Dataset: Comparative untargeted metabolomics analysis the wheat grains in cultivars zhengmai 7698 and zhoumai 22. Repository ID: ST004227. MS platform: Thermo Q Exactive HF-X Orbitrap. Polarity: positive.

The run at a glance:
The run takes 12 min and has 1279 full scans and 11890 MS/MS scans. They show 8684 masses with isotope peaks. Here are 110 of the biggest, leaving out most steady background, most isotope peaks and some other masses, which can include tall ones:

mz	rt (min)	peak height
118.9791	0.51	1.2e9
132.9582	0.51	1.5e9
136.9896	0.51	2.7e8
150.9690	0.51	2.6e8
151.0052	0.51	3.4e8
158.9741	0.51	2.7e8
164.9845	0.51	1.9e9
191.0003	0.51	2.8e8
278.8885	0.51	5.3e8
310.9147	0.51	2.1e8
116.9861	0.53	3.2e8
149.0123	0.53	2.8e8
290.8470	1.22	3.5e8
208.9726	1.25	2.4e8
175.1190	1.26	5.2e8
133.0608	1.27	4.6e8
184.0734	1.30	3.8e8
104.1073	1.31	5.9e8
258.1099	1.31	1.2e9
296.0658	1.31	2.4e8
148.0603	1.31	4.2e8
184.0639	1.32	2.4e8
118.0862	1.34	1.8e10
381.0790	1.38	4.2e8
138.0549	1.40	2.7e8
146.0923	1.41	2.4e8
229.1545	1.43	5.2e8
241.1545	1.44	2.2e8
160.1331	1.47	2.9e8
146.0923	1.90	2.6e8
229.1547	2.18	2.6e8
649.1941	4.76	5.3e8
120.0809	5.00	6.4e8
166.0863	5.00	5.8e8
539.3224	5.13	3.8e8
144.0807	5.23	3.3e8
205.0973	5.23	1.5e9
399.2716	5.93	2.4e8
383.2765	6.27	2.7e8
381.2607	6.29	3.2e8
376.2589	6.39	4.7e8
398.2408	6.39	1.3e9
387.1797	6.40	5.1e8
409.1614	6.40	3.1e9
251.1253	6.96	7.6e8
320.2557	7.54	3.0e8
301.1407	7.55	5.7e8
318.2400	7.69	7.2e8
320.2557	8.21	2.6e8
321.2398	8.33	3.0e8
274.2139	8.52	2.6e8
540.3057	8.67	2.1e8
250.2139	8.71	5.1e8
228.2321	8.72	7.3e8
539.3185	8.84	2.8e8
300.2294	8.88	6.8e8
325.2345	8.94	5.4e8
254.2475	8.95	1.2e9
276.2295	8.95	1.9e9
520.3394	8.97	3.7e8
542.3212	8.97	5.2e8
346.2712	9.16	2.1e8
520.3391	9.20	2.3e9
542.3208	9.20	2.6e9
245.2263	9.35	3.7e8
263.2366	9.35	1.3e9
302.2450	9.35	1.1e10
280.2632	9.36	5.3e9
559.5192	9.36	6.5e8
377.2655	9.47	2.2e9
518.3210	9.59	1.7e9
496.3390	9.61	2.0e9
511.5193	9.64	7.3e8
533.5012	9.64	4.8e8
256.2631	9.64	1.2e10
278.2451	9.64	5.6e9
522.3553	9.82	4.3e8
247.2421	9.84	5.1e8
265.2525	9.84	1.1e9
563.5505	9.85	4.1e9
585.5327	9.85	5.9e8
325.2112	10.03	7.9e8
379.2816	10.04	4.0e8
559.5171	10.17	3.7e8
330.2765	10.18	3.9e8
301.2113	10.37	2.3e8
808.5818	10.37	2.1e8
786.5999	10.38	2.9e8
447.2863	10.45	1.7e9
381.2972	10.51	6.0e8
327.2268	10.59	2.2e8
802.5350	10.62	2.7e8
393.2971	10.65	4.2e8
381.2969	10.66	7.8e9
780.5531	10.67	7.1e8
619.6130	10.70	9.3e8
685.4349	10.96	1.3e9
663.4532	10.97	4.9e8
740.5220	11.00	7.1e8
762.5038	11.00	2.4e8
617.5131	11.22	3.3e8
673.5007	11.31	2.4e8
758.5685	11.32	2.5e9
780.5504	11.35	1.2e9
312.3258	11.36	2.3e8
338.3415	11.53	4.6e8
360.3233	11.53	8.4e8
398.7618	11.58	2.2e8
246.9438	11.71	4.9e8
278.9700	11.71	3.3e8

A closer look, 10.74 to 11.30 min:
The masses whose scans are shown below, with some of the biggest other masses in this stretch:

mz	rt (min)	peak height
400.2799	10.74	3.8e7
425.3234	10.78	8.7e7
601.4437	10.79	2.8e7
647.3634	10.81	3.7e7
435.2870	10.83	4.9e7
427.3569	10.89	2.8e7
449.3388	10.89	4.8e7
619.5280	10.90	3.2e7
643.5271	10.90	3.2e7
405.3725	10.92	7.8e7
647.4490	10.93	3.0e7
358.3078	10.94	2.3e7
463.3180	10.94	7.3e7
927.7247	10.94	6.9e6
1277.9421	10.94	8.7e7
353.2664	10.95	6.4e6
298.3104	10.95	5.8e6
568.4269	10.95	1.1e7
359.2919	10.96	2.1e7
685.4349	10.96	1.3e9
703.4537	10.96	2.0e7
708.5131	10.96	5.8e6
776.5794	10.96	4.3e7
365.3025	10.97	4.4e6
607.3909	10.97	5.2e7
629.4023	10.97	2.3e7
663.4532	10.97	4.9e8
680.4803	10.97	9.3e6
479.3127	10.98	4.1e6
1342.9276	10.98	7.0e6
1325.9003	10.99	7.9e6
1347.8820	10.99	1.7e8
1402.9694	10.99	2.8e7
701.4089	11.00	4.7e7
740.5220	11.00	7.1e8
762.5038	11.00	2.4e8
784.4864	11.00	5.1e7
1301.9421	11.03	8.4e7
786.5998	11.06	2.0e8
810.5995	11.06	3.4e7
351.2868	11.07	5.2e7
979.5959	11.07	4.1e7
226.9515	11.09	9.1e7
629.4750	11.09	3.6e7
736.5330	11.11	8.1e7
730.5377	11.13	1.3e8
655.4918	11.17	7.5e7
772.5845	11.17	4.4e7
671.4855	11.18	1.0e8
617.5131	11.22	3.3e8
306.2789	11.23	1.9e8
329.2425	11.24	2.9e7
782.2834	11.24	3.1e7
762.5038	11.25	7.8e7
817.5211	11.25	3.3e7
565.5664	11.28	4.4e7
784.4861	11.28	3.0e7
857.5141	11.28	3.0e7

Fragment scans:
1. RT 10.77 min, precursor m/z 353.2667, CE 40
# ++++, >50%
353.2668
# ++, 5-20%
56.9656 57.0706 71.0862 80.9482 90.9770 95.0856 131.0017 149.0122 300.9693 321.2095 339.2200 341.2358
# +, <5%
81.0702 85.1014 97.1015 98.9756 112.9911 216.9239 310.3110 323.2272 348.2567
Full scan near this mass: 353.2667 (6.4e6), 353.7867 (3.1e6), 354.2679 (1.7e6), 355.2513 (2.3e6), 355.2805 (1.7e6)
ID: Tentative composition C19H38NaO4+. This scan alone may not settle the call.

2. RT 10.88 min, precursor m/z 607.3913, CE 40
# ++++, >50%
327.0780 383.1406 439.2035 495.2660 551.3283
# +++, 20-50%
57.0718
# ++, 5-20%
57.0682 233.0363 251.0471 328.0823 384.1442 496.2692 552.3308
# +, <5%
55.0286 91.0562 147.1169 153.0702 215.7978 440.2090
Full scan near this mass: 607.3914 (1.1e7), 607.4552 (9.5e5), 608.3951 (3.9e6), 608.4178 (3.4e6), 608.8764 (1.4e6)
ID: C38H56O4P+; most likely C38H55O4P as [M+H]+. No structure assigned. Class: Organic phosphoric acids and derivatives.
Peaks: 551.3283 C34H48O4P+ loss of C4H8; 495.2660 C30H40O4P+; 439.2035 C26H32O4P+; 383.1406 C22H24O4P+; 327.0780 C18H16O4P+; 251.0471 C12H12O4P+; 233.0363 C12H10O3P+; 147.1169 C11H15+
Possible structures for C38H55O4P [M+H]+ (probability): 0.15 CC(C)(C)c1ccc(OP(=O)(Oc2ccc(C(C)(C)C)cc2C(C)(C)C)Oc2ccc(C(C)(C)C)cc2C(C)(C)C)cc1 (in silico); 0.14 (2-tert-butylphenyl) bis(2,4-ditert-butylphenyl) phosphate, CC(C)(C)c1ccc(OP(=O)(Oc2ccccc2C(C)(C)C)Oc2ccc(C(C)(C)C)cc2C(C)(C)C)c(C(C)(C)C)c1; 0.71 other

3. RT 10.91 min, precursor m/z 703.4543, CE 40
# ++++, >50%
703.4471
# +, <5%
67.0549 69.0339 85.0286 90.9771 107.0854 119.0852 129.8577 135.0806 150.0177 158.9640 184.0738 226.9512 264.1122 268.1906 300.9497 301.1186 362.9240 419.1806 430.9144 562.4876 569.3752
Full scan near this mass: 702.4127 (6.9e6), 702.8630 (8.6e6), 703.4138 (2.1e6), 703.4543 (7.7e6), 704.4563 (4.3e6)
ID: Small ions: 119.0852 C9H11+, 107.0854 C8H11+, 85.0286 C4H5O2+, 69.0339 C4H5O+, 67.0549 C5H7+. The spectrum may be mixed.

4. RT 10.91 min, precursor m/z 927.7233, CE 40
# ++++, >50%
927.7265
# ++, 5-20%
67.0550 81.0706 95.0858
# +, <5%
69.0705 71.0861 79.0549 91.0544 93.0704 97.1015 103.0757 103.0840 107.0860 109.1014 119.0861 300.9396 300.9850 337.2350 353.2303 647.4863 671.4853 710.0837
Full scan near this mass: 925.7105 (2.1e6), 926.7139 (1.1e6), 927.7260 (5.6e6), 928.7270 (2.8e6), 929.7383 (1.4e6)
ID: C55H100NaO9+; most likely C55H100O9 as [M+Na]+. No structure assigned.
Peaks: 927.7265 C55H100NaO9+ precursor; 671.4853 C39H68NaO7+; 647.4863 C37H68NaO7+; 353.2303 C18H34NaO5+; 337.2350 C18H34NaO4+; 119.0861 C9H11+; 109.1014 C8H13+; 107.0860 C8H11+; 103.0757 C5H11O2+; 97.1015 C7H13+; 95.0858 C7H11+; 93.0704 C7H9+; 91.0544 C7H7+; 81.0706 C6H9+; 79.0549 C6H7+; 71.0861 C5H11+; 69.0705 C5H9+; 67.0550 C5H7+

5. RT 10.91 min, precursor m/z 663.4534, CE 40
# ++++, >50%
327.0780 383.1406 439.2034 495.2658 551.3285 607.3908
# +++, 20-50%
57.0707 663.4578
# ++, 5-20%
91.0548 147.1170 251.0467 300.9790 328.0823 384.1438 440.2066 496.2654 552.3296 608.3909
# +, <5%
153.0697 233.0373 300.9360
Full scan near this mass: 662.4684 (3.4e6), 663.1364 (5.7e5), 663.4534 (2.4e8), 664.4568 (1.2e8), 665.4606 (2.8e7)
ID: C42H63O4P, [M+H]+: Tris(2,4-di-tert-butylphenyl)phosphate or an isomer (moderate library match). CC(C)(C)c1ccc(OP(=O)(Oc2ccc(C(C)(C)C)cc2C(C)(C)C)Oc2ccc(C(C)(C)C)cc2C(C)(C)C)c(C(C)(C)C)c1.
Peaks: 663.4578 C42H64O4P+ precursor; 607.3908 C38H56O4P+ loss of C4H8; 551.3285 C34H48O4P+; 495.2658 C30H40O4P+; 439.2034 C26H32O4P+; 383.1406 C22H24O4P+; 327.0780 C18H16O4P+

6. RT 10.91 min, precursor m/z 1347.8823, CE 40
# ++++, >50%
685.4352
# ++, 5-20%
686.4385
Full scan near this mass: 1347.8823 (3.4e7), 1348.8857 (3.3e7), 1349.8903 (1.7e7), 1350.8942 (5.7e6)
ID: Comes out with scan 5, and the two masses fit one molecule, C42H63O4P, as [M+H]+ there and [2M+Na]+ here. That would make the ion C84H126NaO8P2+.

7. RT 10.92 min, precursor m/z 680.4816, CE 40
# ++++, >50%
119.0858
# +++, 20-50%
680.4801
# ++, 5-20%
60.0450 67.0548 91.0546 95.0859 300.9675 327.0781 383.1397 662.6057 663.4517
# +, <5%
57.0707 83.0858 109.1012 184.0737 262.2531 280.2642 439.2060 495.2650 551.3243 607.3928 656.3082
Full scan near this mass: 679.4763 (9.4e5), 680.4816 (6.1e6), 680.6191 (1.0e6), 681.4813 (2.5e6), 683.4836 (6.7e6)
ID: Elutes with scan 5, and together they fit one molecule, C42H63O4P, as [M+H]+ there and [M+NH4]+ here. That would make the ion C42H67NO4P+.
Peaks: 680.4801 C42H67NO4P+ precursor; 495.2650 C30H40O4P+; 439.2060 C26H32O4P+; 327.0781 C18H16O4P+; 280.2642 C18H34NO+; 262.2531 C18H32N+; 119.0858 C9H11+; 95.0859 C7H11+; 91.0546 C7H7+; 67.0548 C5H7+

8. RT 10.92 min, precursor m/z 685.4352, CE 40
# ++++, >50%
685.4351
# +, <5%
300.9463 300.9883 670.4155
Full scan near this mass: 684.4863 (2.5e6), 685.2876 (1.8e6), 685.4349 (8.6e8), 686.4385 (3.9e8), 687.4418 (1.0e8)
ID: Appears at about the same time as scan 5, and together they fit one molecule, C42H63O4P, as [M+H]+ there and [M+Na]+ here. The ion is then C42H63NaO4P+.

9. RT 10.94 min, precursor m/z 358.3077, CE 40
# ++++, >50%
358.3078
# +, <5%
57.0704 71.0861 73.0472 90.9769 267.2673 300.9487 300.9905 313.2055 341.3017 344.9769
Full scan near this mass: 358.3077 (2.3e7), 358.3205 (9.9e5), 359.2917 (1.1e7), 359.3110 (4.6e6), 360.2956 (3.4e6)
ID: Ion formula C22H41NNaO+; adduct and structure open. Another ion of the same compound would help confirm this.

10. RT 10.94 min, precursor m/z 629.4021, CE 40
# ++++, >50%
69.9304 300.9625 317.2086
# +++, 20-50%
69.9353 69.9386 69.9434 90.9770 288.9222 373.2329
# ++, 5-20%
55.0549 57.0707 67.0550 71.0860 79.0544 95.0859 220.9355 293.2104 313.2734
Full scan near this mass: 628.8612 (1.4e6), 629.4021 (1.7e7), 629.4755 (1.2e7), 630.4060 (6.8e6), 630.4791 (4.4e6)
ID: Tentative composition C35H58NaO8+.

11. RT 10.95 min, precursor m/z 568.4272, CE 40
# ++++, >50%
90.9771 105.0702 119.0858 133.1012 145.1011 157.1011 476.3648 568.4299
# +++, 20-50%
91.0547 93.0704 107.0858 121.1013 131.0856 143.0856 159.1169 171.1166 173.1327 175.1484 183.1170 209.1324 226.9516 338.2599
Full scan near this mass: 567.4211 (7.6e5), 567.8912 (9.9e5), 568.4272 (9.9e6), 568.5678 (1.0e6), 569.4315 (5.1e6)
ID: Small ions: 173.1327 C13H17+, 171.1166 C13H15+, 159.1169 C12H15+, 157.1011 C12H13+, 145.1011 C11H13+, 143.0856 C11H11+, 133.1012 C10H13+, 131.0856 C10H11+, 121.1013 C9H13+, 119.0858 C9H11+, 107.0858 C8H11+, 105.0702 C8H9+, 93.0704 C7H9+, 91.0547 C7H7+. Formula candidates: C36H59NO2P+, score 0.13.

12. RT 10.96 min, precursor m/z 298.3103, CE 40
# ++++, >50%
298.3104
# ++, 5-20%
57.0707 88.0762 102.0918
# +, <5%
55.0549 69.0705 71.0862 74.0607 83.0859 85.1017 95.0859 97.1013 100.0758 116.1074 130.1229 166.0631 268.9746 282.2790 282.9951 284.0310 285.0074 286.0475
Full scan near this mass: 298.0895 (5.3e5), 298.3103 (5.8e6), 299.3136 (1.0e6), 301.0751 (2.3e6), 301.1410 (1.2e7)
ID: C19H40NO+; most likely C19H39NO as [M+H]+. No structure assigned. Class: Fatty Acyls.
Peaks: 298.3104 C19H40NO+ precursor; 282.2790 C18H36NO+ loss of CH4; 130.1229 C7H16NO+; 116.1074 C6H14NO+; 102.0918 C5H12NO+; 100.0758 C5H10NO+; 97.1013 C7H13+; 95.0859 C7H11+; 88.0762 C4H10NO+; 85.1017 C6H13+; 83.0859 C6H11+; 74.0607 C3H8NO+; 71.0862 C5H11+; 69.0705 C5H9+; 57.0707 C4H9+; 55.0549 C4H7+
Possible structures for C19H39NO [M+H]+ (probability): 0.44 nonadecanamide, CCCCCCCCCCCCCCCCCCC(N)=O; 0.56 other

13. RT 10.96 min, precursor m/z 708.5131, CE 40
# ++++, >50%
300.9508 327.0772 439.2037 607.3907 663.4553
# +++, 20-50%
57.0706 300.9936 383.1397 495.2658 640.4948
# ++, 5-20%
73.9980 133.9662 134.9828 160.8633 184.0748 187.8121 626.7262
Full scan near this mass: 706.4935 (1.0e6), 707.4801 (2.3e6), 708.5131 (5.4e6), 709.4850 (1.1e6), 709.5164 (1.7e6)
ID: Mass differences fit C2H7N to 663.4553. Small ions: 57.0706 C4H9+.

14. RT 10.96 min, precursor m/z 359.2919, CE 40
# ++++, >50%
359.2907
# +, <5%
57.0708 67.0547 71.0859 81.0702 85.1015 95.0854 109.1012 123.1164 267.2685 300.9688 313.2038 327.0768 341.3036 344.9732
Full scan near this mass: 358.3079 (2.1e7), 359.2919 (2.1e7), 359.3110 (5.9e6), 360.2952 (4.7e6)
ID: Small ions: 123.1164 C9H15+, 109.1012 C8H13+, 95.0854 C7H11+, 85.1015 C6H13+, 81.0702 C6H9+, 71.0859 C5H11+, 67.0547 C5H7+.

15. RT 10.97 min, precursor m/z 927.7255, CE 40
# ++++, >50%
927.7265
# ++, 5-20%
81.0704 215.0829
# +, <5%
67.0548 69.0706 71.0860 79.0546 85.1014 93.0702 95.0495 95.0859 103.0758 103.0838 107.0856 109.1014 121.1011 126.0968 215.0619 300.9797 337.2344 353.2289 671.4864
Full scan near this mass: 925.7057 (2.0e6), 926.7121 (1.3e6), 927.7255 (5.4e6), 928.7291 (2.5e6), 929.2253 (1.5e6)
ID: C55H100NaO9+; most likely C55H100O9 as [M+Na]+. No structure assigned.
Peaks: 927.7265 C55H100NaO9+ precursor; 671.4864 C39H68NaO7+; 353.2289 C27H29+; 337.2344 C18H34NaO4+; 121.1011 C9H13+; 109.1014 C8H13+; 107.0856 C8H11+; 103.0758 C5H11O2+; 95.0859 C7H11+; 95.0495 C6H7O+; 93.0702 C7H9+; 85.1014 C6H13+; 81.0704 C6H9+; 79.0546 C6H7+; 71.0860 C5H11+; 69.0706 C5H9+; 67.0548 C5H7+

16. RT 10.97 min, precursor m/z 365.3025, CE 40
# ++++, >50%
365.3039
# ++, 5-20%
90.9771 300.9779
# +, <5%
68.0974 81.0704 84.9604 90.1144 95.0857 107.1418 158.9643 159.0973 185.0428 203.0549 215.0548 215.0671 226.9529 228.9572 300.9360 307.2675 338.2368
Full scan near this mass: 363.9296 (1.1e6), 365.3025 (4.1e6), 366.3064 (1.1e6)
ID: Small ions: 95.0857 C7H11+, 81.0704 C6H9+.

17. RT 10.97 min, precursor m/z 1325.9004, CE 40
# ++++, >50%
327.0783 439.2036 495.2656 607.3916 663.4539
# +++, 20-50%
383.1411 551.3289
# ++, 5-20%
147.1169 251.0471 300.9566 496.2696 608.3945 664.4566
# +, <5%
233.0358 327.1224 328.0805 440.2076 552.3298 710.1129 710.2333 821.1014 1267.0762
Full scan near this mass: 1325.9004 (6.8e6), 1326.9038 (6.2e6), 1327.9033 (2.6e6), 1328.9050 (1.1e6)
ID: Appears at about the same time as scan 5, and together they fit one molecule, C42H63O4P, as [M+H]+ there and [2M+H]+ here. So this ion is probably C84H127O8P2+.
Peaks: 327.0783 C18H16O4P+; 251.0471 C12H12O4P+; 233.0358 C12H10O3P+; 147.1169 C11H15+

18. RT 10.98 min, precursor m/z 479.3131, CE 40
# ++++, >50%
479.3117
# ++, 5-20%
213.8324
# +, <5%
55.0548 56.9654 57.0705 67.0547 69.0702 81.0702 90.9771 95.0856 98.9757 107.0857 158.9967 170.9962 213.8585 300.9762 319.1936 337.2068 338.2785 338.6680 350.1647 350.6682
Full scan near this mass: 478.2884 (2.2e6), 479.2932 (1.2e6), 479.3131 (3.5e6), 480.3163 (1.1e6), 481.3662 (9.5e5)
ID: Ion formula C24H48O7P+; adduct and structure open. Another ion of the same compound would help confirm this.

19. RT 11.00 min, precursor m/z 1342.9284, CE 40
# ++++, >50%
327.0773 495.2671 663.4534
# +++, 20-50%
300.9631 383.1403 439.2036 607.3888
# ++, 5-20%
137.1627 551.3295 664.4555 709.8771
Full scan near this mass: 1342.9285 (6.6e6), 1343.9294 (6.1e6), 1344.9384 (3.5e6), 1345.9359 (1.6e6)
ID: Elutes with scan 5, and the two masses fit one molecule, C42H63O4P, as [M+H]+ there and [2M+NH4]+ here. That would make the ion C84H130NO8P2+.

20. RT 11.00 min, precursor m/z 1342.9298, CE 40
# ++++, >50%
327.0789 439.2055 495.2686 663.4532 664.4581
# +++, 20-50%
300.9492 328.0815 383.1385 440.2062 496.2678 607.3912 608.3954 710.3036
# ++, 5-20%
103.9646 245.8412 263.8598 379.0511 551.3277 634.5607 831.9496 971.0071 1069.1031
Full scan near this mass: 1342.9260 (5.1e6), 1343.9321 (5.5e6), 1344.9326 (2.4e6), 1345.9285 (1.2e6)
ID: Elutes with scan 5, and the two masses fit one molecule, C42H63O4P, as [M+H]+ there and [2M+NH4]+ here. The ion is then C84H130NO8P2+.

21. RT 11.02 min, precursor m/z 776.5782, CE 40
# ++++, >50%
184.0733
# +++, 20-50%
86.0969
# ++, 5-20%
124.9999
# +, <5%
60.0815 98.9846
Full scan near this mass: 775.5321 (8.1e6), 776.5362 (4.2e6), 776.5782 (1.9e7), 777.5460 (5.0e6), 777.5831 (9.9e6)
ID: C42H83NO9P+; most likely C42H82NO9P as [M+H]+. No structure assigned. Class: Glycerophospholipids.
Peaks: 184.0733 C5H15NO4P+; 124.9999 C2H6O4P+; 86.0969 C5H12N+

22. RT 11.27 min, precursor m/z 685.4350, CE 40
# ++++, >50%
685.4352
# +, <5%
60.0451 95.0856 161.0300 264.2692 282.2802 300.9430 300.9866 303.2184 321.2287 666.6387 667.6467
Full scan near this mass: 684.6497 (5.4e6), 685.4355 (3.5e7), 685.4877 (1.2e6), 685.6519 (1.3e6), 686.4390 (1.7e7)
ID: This mass peaks at the same time as that of scan 5, and the two masses fit one molecule, C42H63O4P, as [M+H]+ there and [M+Na]+ here. The ion is then C42H63NaO4P+.

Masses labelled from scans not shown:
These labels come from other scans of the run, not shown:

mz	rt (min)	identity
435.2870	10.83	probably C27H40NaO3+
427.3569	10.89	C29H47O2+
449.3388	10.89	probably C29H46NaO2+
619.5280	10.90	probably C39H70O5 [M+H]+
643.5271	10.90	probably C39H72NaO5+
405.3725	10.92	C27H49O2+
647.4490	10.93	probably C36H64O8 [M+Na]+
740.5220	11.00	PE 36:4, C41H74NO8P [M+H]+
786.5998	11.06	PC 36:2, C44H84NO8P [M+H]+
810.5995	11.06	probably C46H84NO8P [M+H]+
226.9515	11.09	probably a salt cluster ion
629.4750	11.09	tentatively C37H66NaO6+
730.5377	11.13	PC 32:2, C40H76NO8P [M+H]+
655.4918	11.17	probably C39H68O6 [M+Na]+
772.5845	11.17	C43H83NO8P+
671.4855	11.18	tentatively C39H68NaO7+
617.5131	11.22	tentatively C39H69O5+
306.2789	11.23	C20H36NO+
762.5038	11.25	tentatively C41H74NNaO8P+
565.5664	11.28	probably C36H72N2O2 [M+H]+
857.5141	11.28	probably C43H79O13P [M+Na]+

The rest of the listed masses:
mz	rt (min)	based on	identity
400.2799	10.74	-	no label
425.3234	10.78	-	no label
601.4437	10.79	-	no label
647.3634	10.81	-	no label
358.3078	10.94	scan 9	probably C22H41NNaO+
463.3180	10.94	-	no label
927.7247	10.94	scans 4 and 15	probably C55H100O9 [M+Na]+
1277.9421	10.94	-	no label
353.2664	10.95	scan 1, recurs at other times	tentatively C19H38NaO4+ (perhaps background, or a peak's tail)
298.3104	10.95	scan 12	probably C19H39NO [M+H]+
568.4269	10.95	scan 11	no label
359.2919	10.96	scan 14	no label
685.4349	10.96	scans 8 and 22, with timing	probably [M+Na]+ of the molecule that gives 663.4532 (tentatively Tris(2,4-di-tert-butylphenyl)phosphate or an isomer), usually a lab contaminant
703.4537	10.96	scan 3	no label
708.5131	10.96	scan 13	no label
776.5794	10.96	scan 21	probably C42H82NO9P [M+H]+
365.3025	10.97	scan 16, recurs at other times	no label (perhaps background, or a peak's tail)
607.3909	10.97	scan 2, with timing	C38H56O4P+, probably an in-source fragment of the molecule that gives 663.4532 (tentatively Tris(2,4-di-tert-butylphenyl)phosphate or an isomer), usually a lab contaminant
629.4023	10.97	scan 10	tentatively C35H58NaO8+
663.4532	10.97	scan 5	tentatively Tris(2,4-di-tert-butylphenyl)phosphate or an isomer, C42H63O4P [M+H]+, usually a lab contaminant
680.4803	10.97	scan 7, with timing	probably [M+NH4]+ of the molecule that gives 663.4532 (tentatively Tris(2,4-di-tert-butylphenyl)phosphate or an isomer), usually a lab contaminant
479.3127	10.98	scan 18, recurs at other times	probably C24H48O7P+ (perhaps background, or a peak's tail)
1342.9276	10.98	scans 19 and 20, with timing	probably [2M+NH4]+ of the molecule that gives 663.4532 (tentatively Tris(2,4-di-tert-butylphenyl)phosphate or an isomer), usually a lab contaminant
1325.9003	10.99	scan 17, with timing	probably [2M+H]+ of the molecule that gives 663.4532 (tentatively Tris(2,4-di-tert-butylphenyl)phosphate or an isomer), usually a lab contaminant
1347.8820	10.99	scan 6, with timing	probably [2M+Na]+ of the molecule that gives 663.4532 (tentatively Tris(2,4-di-tert-butylphenyl)phosphate or an isomer), usually a lab contaminant
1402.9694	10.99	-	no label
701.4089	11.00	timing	probably [M+K]+ of the molecule that gives 663.4532 (tentatively Tris(2,4-di-tert-butylphenyl)phosphate or an isomer), usually a lab contaminant
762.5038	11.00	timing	probably [M+Na]+ of the molecule that gives 740.5220 (PE 36:4)
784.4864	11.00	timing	probably [M+2Na-H]+ of the molecule that gives 740.5220 (PE 36:4)
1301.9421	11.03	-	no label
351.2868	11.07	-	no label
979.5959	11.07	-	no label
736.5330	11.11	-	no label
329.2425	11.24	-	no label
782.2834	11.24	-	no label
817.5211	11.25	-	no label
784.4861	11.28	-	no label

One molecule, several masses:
- At 10.97 min, 8 masses probably come from one molecule, tentatively Tris(2,4-di-tert-butylphenyl)phosphate or an isomer (C42H63O4P), usually a lab contaminant: 663.4532 [M+H]+, 685.4349 [M+Na]+, 680.4803 [M+NH4]+, 701.4089 [M+K]+, 1325.9003 [2M+H]+, 1347.8820 [2M+Na]+, 1342.9276 [2M+NH4]+ and 607.3909 fragment.
- At 11.00 min, 3 masses probably come from one molecule, PE 36:4 (C41H74NO8P): 740.5220 [M+H]+, 762.5038 [M+Na]+ and 784.4864 [M+2Na-H]+.